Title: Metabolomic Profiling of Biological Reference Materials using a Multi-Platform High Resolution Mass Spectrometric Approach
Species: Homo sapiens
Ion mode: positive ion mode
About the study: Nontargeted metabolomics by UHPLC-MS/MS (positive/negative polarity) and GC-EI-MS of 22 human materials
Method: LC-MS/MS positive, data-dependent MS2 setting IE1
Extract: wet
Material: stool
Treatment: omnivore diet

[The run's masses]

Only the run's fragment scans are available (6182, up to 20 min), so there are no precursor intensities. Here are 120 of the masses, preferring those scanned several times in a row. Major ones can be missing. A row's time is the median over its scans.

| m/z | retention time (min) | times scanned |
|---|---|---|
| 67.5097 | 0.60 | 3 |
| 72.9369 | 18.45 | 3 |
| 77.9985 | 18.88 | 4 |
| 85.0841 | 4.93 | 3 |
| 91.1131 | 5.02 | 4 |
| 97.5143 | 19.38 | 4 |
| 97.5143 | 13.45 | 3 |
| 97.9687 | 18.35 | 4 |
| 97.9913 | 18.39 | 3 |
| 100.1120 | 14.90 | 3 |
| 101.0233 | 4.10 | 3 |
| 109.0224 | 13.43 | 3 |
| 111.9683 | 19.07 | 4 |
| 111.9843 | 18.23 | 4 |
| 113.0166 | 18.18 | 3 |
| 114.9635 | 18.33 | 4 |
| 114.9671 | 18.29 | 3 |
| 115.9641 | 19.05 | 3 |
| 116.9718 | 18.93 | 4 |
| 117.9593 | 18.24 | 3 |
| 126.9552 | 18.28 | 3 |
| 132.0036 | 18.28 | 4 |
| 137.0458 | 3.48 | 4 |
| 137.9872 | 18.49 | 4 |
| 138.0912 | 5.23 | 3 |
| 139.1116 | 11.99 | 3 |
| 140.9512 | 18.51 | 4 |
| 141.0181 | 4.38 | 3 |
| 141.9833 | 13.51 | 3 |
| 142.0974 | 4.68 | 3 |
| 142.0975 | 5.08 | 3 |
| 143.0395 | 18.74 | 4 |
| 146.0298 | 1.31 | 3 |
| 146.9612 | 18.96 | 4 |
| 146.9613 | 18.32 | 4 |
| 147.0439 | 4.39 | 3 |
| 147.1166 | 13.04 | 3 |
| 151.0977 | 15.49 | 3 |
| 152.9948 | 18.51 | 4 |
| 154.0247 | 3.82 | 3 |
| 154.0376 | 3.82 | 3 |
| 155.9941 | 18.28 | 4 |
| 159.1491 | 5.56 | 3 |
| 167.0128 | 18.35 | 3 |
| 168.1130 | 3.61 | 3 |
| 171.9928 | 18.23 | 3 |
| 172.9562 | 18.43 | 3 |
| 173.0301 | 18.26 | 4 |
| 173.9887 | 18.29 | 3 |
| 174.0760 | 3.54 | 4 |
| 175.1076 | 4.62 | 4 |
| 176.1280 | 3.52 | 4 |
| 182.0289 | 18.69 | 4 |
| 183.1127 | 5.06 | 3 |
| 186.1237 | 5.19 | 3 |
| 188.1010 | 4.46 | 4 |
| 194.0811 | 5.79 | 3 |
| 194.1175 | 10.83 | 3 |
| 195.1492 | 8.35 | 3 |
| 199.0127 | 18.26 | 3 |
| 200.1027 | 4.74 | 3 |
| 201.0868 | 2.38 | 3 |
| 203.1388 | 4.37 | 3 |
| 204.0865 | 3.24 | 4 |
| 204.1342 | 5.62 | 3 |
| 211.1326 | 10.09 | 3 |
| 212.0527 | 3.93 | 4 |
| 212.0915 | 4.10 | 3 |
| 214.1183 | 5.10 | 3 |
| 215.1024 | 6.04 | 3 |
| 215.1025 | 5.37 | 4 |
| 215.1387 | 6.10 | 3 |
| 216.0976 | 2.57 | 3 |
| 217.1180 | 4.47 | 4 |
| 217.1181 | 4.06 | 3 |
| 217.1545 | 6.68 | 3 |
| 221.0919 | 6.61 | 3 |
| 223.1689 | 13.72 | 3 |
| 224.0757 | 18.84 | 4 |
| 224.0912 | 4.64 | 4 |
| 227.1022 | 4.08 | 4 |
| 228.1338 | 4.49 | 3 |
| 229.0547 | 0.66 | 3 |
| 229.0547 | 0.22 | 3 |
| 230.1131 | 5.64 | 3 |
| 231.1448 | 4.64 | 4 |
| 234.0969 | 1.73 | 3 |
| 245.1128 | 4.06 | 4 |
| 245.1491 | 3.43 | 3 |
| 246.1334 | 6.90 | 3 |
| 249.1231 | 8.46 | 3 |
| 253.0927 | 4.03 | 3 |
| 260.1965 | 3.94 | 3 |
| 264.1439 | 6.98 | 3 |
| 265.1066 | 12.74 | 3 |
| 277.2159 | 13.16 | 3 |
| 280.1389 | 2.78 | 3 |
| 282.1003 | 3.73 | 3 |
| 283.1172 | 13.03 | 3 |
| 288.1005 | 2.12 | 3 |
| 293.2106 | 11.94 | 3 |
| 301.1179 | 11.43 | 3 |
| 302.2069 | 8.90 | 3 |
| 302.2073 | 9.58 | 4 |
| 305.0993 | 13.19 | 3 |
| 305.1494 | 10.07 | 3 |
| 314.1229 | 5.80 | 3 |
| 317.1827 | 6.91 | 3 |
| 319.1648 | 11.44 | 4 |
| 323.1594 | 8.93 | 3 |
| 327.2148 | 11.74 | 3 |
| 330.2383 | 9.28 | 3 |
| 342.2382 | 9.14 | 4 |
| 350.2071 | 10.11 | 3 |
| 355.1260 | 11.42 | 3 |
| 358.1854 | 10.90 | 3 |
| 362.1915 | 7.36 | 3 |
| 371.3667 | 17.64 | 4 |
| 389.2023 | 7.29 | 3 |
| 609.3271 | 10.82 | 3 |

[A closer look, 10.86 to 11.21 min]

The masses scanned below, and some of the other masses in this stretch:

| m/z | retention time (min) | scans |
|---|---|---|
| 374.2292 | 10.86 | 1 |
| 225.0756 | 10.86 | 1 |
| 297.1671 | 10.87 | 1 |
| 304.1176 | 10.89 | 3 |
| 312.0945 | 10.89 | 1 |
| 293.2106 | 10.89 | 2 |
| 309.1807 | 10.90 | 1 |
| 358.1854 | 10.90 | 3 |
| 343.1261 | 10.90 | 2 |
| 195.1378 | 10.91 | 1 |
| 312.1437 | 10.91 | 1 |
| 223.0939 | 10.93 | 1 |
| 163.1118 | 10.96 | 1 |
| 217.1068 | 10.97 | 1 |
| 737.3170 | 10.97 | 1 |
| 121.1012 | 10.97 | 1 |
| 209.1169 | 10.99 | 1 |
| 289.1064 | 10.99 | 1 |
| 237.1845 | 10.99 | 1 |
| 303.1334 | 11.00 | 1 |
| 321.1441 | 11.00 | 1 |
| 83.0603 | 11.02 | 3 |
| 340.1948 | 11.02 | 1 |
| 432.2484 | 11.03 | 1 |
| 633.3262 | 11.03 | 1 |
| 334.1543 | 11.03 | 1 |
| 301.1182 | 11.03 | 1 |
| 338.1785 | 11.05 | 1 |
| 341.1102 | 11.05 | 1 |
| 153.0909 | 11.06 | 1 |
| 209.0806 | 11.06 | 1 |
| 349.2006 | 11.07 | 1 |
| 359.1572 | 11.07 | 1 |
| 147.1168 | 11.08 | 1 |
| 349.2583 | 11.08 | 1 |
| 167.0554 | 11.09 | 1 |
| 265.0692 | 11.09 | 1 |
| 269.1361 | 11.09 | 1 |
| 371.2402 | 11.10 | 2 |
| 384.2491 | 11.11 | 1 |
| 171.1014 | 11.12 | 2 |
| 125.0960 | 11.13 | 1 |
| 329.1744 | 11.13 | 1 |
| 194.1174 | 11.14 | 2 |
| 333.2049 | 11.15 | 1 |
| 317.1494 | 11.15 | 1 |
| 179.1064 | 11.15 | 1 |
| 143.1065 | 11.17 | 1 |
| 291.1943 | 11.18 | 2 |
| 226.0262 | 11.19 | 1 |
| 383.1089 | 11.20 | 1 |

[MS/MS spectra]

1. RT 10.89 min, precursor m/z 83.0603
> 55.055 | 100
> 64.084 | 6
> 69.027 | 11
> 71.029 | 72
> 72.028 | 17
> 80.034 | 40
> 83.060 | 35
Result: Ion C4H7N2+, likely [M+H]+ of C4H6N2; structure open.

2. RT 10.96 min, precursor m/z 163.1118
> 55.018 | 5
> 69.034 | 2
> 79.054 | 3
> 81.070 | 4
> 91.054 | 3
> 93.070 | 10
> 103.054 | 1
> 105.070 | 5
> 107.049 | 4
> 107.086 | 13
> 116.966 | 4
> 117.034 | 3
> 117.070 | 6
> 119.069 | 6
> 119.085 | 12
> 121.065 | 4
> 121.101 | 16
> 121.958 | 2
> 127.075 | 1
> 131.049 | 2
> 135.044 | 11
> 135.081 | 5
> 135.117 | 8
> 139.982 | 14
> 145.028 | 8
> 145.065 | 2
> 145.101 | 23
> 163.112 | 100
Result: Composition C11H15O+; not identified further.
Peaks:
- m/z 163.112 C11H15O+ precursor
- m/z 145.101 C11H13+
- m/z 135.117 C10H15+
- m/z 135.081 C9H11O+
- m/z 121.101 C9H13+
- m/z 121.065 C8H9O+
- m/z 119.085 C9H11+
- m/z 117.070 C9H9+
- m/z 107.086 C8H11+
- m/z 107.049 C7H7O+
- m/z 105.070 C8H9+
- m/z 103.054 C8H7+
- m/z 93.070 C7H9+
- m/z 91.054 C7H7+
- m/z 81.070 C6H9+
- m/z 79.054 C6H7+
- m/z 69.034 C4H5O+
- m/z 55.018 C3H3O+

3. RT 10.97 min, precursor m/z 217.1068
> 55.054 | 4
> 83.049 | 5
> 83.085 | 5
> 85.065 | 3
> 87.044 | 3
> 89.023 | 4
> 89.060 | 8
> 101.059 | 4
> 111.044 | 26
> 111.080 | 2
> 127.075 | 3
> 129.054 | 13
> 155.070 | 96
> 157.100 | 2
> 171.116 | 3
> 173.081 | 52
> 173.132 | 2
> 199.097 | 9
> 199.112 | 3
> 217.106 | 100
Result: Composition C10H17O5+; not identified further.
Peaks:
- m/z 217.106 C10H17O5+ precursor
- m/z 199.097 C10H15O4+
- m/z 173.081 C8H13O4+
- m/z 155.070 C8H11O3+
- m/z 129.054 C6H9O3+
- m/z 111.044 C6H7O2+
- m/z 101.059 C5H9O2+
- m/z 89.060 C4H9O2+
- m/z 83.085 C6H11+
- m/z 83.049 C5H7O+

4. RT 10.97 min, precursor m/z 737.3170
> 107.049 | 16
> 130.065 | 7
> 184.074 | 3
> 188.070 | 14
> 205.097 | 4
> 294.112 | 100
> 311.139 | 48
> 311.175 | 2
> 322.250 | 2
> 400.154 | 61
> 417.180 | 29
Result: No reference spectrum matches. Formula candidates: C41H45N4O9+, score 0.17. By mass alone: 130.065 C9H8N+, 107.049 C7H7O+.

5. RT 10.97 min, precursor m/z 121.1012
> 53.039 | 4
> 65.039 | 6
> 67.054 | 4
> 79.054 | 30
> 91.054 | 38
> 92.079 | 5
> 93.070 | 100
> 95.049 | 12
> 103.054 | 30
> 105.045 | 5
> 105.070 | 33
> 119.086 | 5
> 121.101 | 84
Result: Composition C9H13+; not identified further.
Peaks:
- m/z 121.101 C9H13+ precursor
- m/z 105.070 C8H9+
- m/z 93.070 C7H9+
- m/z 91.054 C7H7+
- m/z 79.054 C6H7+
- m/z 67.054 C5H7+
- m/z 65.039 C5H5+
- m/z 53.039 C4H5+
Structure candidates for C9H14O [M+H-H2O]+, most likely first:
- 2-methylocta-3,5,7-trien-2-ol, C=CC=CC=CC(C)(C)O 0.03
- nona-3,5,7-trien-2-ol, CC=CC=CC=CC(C)O 0.03
- 2,6-dimethylhept-5-en-3-yn-2-ol, CC(C)=CC#CC(C)(C)O 0.03
- none of these 0.91

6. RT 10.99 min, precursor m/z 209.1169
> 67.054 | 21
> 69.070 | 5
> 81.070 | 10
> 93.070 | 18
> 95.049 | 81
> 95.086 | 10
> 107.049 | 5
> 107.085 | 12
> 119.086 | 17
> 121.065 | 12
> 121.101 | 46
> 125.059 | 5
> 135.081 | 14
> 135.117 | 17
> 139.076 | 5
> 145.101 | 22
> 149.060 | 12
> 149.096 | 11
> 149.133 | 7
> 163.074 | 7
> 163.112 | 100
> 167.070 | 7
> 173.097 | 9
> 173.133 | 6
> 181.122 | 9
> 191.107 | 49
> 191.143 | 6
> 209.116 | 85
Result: Composition C12H17O3+; not identified further.
Peaks:
- m/z 209.116 C12H17O3+ precursor
- m/z 191.107 C12H15O2+
- m/z 181.122 C11H17O2+
- m/z 173.097 C12H13O+
- m/z 167.070 C9H11O3+
- m/z 163.112 C11H15O+
- m/z 149.096 C10H13O+
- m/z 149.060 C9H9O2+
- m/z 145.101 C11H13+
- m/z 139.076 C8H11O2+
- m/z 135.117 C10H15+
- m/z 135.081 C9H11O+
- m/z 125.059 C7H9O2+
- m/z 121.101 C9H13+
- m/z 121.065 C8H9O+
- m/z 119.086 C9H11+
- m/z 107.085 C8H11+
- m/z 107.049 C7H7O+
- m/z 95.086 C7H11+
- m/z 95.049 C6H7O+
- m/z 93.070 C7H9+
- m/z 81.070 C6H9+
- m/z 69.070 C5H9+
- m/z 67.054 C5H7+

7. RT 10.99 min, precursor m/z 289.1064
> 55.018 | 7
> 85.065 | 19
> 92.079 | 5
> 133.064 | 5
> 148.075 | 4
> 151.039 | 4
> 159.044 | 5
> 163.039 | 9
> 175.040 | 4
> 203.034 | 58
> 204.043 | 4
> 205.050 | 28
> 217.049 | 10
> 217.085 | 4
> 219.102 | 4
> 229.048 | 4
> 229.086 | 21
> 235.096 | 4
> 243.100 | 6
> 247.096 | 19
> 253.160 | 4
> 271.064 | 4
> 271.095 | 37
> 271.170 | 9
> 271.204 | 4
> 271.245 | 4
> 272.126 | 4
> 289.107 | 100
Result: Composition C16H17O5+; not identified further. Class: Coumarins and derivatives.
Peaks:
- m/z 289.107 C16H17O5+ precursor
- m/z 247.096 C14H15O4+
- m/z 235.096 C13H15O4+
- m/z 229.086 C14H13O3+
- m/z 219.102 C13H15O3+
- m/z 217.085 C13H13O3+
- m/z 217.049 C12H9O4+
- m/z 205.050 C11H9O4+
- m/z 203.034 C11H7O4+
- m/z 175.040 C10H7O3+
- m/z 163.039 C9H7O3+
- m/z 159.044 C10H7O2+
- m/z 151.039 C8H7O3+
- m/z 133.064 C9H9O+
- m/z 85.065 C5H9O+
- m/z 55.018 C3H3O+

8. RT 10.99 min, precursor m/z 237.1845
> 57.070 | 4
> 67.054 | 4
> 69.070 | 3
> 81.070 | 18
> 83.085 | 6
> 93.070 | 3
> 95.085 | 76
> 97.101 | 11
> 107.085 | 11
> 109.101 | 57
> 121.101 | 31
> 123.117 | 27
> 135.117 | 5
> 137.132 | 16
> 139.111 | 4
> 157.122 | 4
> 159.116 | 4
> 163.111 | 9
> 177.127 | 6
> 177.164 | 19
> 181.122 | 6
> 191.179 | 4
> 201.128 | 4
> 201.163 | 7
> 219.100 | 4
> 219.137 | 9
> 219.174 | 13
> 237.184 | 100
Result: Ion C15H25O2+, likely [M+H]+ of C15H24O2; structure open.
Peaks:
- m/z 237.184 C15H25O2+ precursor
- m/z 219.174 C15H23O+
- m/z 201.163 C15H21+
- m/z 191.179 C14H23+
- m/z 181.122 C11H17O2+
- m/z 177.164 C13H21+
- m/z 177.127 C12H17O+
- m/z 163.111 C11H15O+
- m/z 159.116 C12H15+
- m/z 157.122 C9H17O2+
- m/z 139.111 C9H15O+
- m/z 137.132 C10H17+
- m/z 135.117 C10H15+
- m/z 123.117 C9H15+
- m/z 121.101 C9H13+
- m/z 109.101 C8H13+
- m/z 107.085 C8H11+
- m/z 97.101 C7H13+
- m/z 95.085 C7H11+
- m/z 93.070 C7H9+
- m/z 83.085 C6H11+
- m/z 81.070 C6H9+
- m/z 69.070 C5H9+
- m/z 67.054 C5H7+
- m/z 57.070 C4H9+

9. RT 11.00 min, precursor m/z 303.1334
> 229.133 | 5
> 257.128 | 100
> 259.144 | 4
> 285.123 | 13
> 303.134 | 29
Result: Composition C16H19N2O4+; not identified further.
Peaks:
- m/z 303.134 C16H19N2O4+ precursor
- m/z 285.123 C16H17N2O3+
- m/z 259.144 C15H19N2O2+
- m/z 257.128 C15H17N2O2+
- m/z 229.133 C14H17N2O+

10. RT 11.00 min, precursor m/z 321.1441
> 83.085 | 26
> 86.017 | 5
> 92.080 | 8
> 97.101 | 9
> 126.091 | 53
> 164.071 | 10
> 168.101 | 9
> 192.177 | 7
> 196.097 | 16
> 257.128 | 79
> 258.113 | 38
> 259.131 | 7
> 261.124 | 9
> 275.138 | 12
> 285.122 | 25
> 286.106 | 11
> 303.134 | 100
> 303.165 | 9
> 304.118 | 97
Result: Composition C16H21N2O5+; not identified further.
Peaks:
- m/z 304.118 C16H18NO5+
- m/z 303.134 C16H19N2O4+
- m/z 285.122 C16H17N2O3+
- m/z 275.138 C15H19N2O3+
- m/z 261.124 C14H17N2O3+
- m/z 258.113 C15H16NO3+
- m/z 257.128 C15H17N2O2+
- m/z 196.097 C10H14NO3+
- m/z 168.101 C9H14NO2+
- m/z 164.071 C9H10NO2+
- m/z 126.091 C7H12NO+
- m/z 97.101 C7H13+
- m/z 83.085 C6H11+

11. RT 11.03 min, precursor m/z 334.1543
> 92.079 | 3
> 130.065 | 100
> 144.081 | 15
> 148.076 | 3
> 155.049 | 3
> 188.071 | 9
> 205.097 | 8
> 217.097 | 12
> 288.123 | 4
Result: C20H19N3O2, [M+H]+, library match (level 2). SMILES C(=O)(O)C(Cc1c[nH]c2ccccc12)NCc1c[nH]c2ccccc12.
Peaks:
- m/z 217.097 C12H13N2O2+
- m/z 205.097 C11H13N2O2+
- m/z 188.071 C11H10NO2+ (*C(Cc1c[nH]c2ccccc12)C(=O)O)
- m/z 144.081 C10H10N+
- m/z 130.065 C9H8N+ indolylmethyl (quinolinium)

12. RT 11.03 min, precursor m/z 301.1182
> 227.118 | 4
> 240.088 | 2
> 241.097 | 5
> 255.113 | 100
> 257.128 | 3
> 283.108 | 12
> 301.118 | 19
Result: Ion C16H17N2O4+, likely [M+H]+ of C16H16N2O4; structure open.
Peaks:
- m/z 301.118 C16H17N2O4+ precursor
- m/z 283.108 C16H15N2O3+
- m/z 255.113 C15H15N2O2+
- m/z 241.097 C14H13N2O2+
- m/z 227.118 C14H15N2O+
Structure candidates for C16H16N2O4 [M+H]+, most likely first:
- C=CC1=C(C)C(=CC2=C(C)C(=CCC(=O)O)C(=O)N2)NC1=O (in silico) 0.05
- C=CC1=C(C)C(=O)NC1=CC1=C(C)C(=CCC(=O)O)C(=O)N1 (in silico) 0.05
- none of these 0.90

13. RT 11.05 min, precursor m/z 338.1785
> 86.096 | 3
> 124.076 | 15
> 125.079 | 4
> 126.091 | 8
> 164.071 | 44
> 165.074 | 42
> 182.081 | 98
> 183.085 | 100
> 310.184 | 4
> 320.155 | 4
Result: Tentative composition C17H25N2O5+. The selected precursor is its M+1 isotope peak.

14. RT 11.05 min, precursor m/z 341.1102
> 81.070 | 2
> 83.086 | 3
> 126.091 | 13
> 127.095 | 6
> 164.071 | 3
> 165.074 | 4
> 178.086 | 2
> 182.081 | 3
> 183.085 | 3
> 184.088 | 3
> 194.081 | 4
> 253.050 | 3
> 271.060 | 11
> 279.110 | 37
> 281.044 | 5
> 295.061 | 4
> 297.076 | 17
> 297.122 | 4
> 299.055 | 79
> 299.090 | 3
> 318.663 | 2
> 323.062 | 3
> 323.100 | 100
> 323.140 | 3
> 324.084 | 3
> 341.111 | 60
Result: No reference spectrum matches. No formula scored well. Precursor loses H2O to 323.100. By mass alone: 126.091 C7H12NO+.

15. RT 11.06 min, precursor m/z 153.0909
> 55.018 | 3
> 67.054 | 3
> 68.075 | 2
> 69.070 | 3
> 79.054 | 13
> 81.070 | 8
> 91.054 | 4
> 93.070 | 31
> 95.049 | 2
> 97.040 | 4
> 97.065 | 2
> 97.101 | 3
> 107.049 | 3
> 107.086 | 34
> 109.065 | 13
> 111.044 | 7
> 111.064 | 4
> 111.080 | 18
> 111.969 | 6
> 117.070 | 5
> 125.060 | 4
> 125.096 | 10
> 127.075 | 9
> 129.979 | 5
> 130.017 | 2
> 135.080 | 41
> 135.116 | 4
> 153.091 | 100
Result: Composition C9H13O2+; not identified further.
Peaks:
- m/z 153.091 C9H13O2+ precursor
- m/z 135.080 C9H11O+
- m/z 127.075 C7H11O2+
- m/z 125.096 C8H13O+
- m/z 125.060 C7H9O2+
- m/z 117.070 C9H9+
- m/z 111.080 C7H11O+
- m/z 111.044 C6H7O2+
- m/z 109.065 C7H9O+
- m/z 107.086 C8H11+
- m/z 107.049 C7H7O+
- m/z 97.101 C7H13+
- m/z 97.065 C6H9O+
- m/z 95.049 C6H7O+
- m/z 93.070 C7H9+
- m/z 91.054 C7H7+
- m/z 81.070 C6H9+
- m/z 79.054 C6H7+
- m/z 69.070 C5H9+
- m/z 67.054 C5H7+
- m/z 55.018 C3H3O+

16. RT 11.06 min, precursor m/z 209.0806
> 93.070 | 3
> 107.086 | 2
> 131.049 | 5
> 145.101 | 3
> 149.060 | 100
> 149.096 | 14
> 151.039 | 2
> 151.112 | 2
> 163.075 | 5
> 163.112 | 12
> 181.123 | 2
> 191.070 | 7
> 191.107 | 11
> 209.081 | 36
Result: Composition C11H13O4+; not identified further.
Peaks:
- m/z 209.081 C11H13O4+ precursor
- m/z 191.070 C11H11O3+
- m/z 163.075 C10H11O2+
- m/z 149.060 C9H9O2+
- m/z 131.049 C9H7O+

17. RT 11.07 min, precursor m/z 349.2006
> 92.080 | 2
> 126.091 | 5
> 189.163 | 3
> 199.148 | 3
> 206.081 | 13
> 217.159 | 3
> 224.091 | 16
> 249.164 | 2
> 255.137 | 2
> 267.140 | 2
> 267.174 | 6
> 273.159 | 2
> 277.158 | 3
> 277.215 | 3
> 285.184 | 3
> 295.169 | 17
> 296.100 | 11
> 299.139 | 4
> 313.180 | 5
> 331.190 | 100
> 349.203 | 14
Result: Ion C20H29O5+, likely [M+H]+ of C20H28O5; structure open.
Peaks:
- m/z 349.203 C20H29O5+ precursor
- m/z 331.190 C20H27O4+
- m/z 313.180 C20H25O3+
- m/z 295.169 C20H23O2+
- m/z 267.174 C19H23O+

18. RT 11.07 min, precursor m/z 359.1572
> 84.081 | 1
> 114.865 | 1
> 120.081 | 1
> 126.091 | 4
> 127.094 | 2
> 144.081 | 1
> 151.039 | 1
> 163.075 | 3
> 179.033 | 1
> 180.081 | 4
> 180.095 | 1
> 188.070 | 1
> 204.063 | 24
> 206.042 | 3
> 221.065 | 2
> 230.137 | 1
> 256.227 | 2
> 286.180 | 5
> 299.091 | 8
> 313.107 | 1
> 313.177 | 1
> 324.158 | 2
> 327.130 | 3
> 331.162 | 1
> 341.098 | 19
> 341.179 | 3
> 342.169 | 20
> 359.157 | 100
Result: Composition C17H24N2NaO5+; not identified further. This ion alone may not settle the call.

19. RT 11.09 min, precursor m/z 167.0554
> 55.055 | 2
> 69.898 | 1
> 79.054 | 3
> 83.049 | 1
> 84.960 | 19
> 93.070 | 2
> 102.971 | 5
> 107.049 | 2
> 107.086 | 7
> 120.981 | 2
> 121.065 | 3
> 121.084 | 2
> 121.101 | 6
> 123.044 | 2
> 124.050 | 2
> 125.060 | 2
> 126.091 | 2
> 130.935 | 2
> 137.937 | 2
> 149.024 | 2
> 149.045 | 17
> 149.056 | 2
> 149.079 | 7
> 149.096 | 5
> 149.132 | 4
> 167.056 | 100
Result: Tentative composition C6H7N4O2+. This scan alone may not settle the call.

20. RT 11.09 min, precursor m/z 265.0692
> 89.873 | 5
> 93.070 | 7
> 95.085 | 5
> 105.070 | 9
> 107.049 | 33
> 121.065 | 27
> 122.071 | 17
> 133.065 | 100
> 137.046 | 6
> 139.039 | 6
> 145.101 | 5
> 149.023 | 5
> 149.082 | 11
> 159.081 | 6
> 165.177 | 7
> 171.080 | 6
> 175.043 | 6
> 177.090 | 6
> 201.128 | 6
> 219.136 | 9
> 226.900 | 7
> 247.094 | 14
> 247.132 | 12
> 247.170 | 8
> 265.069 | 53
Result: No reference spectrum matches. No formula scored well. By mass alone: 139.039 C7H7O3+, 137.046 C5H5N4O+, 122.071 C6H8N3+, 121.065 C8H9O+, 107.049 C7H7O+, 105.070 C8H9+, 95.085 C7H11+, 93.070 C7H9+.

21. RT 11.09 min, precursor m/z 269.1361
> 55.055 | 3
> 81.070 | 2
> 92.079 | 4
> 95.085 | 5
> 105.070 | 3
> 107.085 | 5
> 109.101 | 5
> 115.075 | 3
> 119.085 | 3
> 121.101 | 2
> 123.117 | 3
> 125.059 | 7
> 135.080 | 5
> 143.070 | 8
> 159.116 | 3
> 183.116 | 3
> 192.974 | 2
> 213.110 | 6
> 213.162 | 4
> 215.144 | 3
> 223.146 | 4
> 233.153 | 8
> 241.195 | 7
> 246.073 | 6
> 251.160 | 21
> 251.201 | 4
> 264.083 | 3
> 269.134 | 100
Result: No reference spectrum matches. No formula scored well. By mass alone: 159.116 C12H15+, 143.070 C7H11O3+, 135.080 C9H11O+, 125.059 C7H9O2+, 123.117 C9H15+, 119.085 C9H11+, 115.075 C6H11O2+, 109.101 C8H13+, 107.085 C8H11+, 105.070 C8H9+, 95.085 C7H11+, 81.070 C6H9+, 55.055 C4H7+.

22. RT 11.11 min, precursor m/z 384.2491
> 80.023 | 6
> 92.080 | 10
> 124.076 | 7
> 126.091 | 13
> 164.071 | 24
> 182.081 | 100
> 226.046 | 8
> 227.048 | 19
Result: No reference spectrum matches. Formula candidates: C19H34N3O5+, score 0.57. If right, neutral C19H33N3O5, [M+H]+. If C19H34N3O5+: assigned product ions: 182.081 C9H12NO3+, 164.071 C9H10NO2+, 126.091 C7H12NO+, 124.076 C7H10NO+.

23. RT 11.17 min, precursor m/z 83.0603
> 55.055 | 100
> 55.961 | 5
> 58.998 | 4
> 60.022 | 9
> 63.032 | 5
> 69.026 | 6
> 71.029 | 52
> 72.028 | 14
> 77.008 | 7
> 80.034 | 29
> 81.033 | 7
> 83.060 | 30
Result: Ion C4H7N2+, likely [M+H]+ of C4H6N2; structure open.

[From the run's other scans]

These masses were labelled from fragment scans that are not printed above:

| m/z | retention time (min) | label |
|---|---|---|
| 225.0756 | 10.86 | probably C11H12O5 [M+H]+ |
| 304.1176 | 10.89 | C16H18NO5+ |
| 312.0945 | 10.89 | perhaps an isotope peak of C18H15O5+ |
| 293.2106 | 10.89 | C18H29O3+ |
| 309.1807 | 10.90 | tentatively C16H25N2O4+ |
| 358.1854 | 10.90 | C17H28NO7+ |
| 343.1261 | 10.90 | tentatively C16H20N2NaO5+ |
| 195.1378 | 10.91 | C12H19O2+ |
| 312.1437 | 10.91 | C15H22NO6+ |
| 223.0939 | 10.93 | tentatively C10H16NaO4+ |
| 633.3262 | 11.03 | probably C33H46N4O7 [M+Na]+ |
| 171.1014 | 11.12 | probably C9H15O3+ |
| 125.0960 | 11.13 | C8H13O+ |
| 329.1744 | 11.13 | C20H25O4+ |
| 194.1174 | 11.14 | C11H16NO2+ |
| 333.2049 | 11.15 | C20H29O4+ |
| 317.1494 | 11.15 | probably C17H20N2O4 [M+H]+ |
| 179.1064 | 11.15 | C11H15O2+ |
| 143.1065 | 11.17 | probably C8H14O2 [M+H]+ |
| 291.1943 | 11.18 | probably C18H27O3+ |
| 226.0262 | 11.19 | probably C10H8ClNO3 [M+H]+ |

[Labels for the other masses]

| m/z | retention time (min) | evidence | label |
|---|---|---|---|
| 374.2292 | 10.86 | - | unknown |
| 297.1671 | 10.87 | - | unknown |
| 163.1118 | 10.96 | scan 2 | C11H15O+ |
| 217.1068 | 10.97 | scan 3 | C10H17O5+ |
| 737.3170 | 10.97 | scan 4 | unknown |
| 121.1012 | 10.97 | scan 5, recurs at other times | C9H13+ (perhaps background, or a peak's tail) |
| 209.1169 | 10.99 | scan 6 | C12H17O3+ |
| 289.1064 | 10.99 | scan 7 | C16H17O5+ |
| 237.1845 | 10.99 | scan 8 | probably C15H24O2 [M+H]+ |
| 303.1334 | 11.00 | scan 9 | C16H19N2O4+ |
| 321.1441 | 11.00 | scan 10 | C16H21N2O5+ |
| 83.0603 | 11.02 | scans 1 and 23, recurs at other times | probably C4H6N2 [M+H]+ (perhaps background, or a peak's tail) |
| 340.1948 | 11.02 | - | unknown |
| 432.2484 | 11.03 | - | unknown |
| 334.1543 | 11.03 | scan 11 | putatively O=C(O)C(Cc1c[nH]c2ccccc12)NCc1c[nH]c2ccccc12, C20H19N3O2 [M+H]+ |
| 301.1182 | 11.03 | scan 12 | probably C16H16N2O4 [M+H]+ |
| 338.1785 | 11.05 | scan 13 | perhaps an isotope peak of C17H25N2O5+ |
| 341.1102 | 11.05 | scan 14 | unknown |
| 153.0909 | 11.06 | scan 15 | C9H13O2+ |
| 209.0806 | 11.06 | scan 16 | C11H13O4+ |
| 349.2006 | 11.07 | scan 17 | probably C20H28O5 [M+H]+ |
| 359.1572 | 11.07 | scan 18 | probably C17H24N2NaO5+ |
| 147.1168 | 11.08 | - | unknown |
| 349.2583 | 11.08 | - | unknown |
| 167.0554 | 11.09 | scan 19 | tentatively C6H7N4O2+ |
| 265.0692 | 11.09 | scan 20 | unknown |
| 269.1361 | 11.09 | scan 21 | unknown |
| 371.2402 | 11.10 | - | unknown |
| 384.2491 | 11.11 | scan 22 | unknown |
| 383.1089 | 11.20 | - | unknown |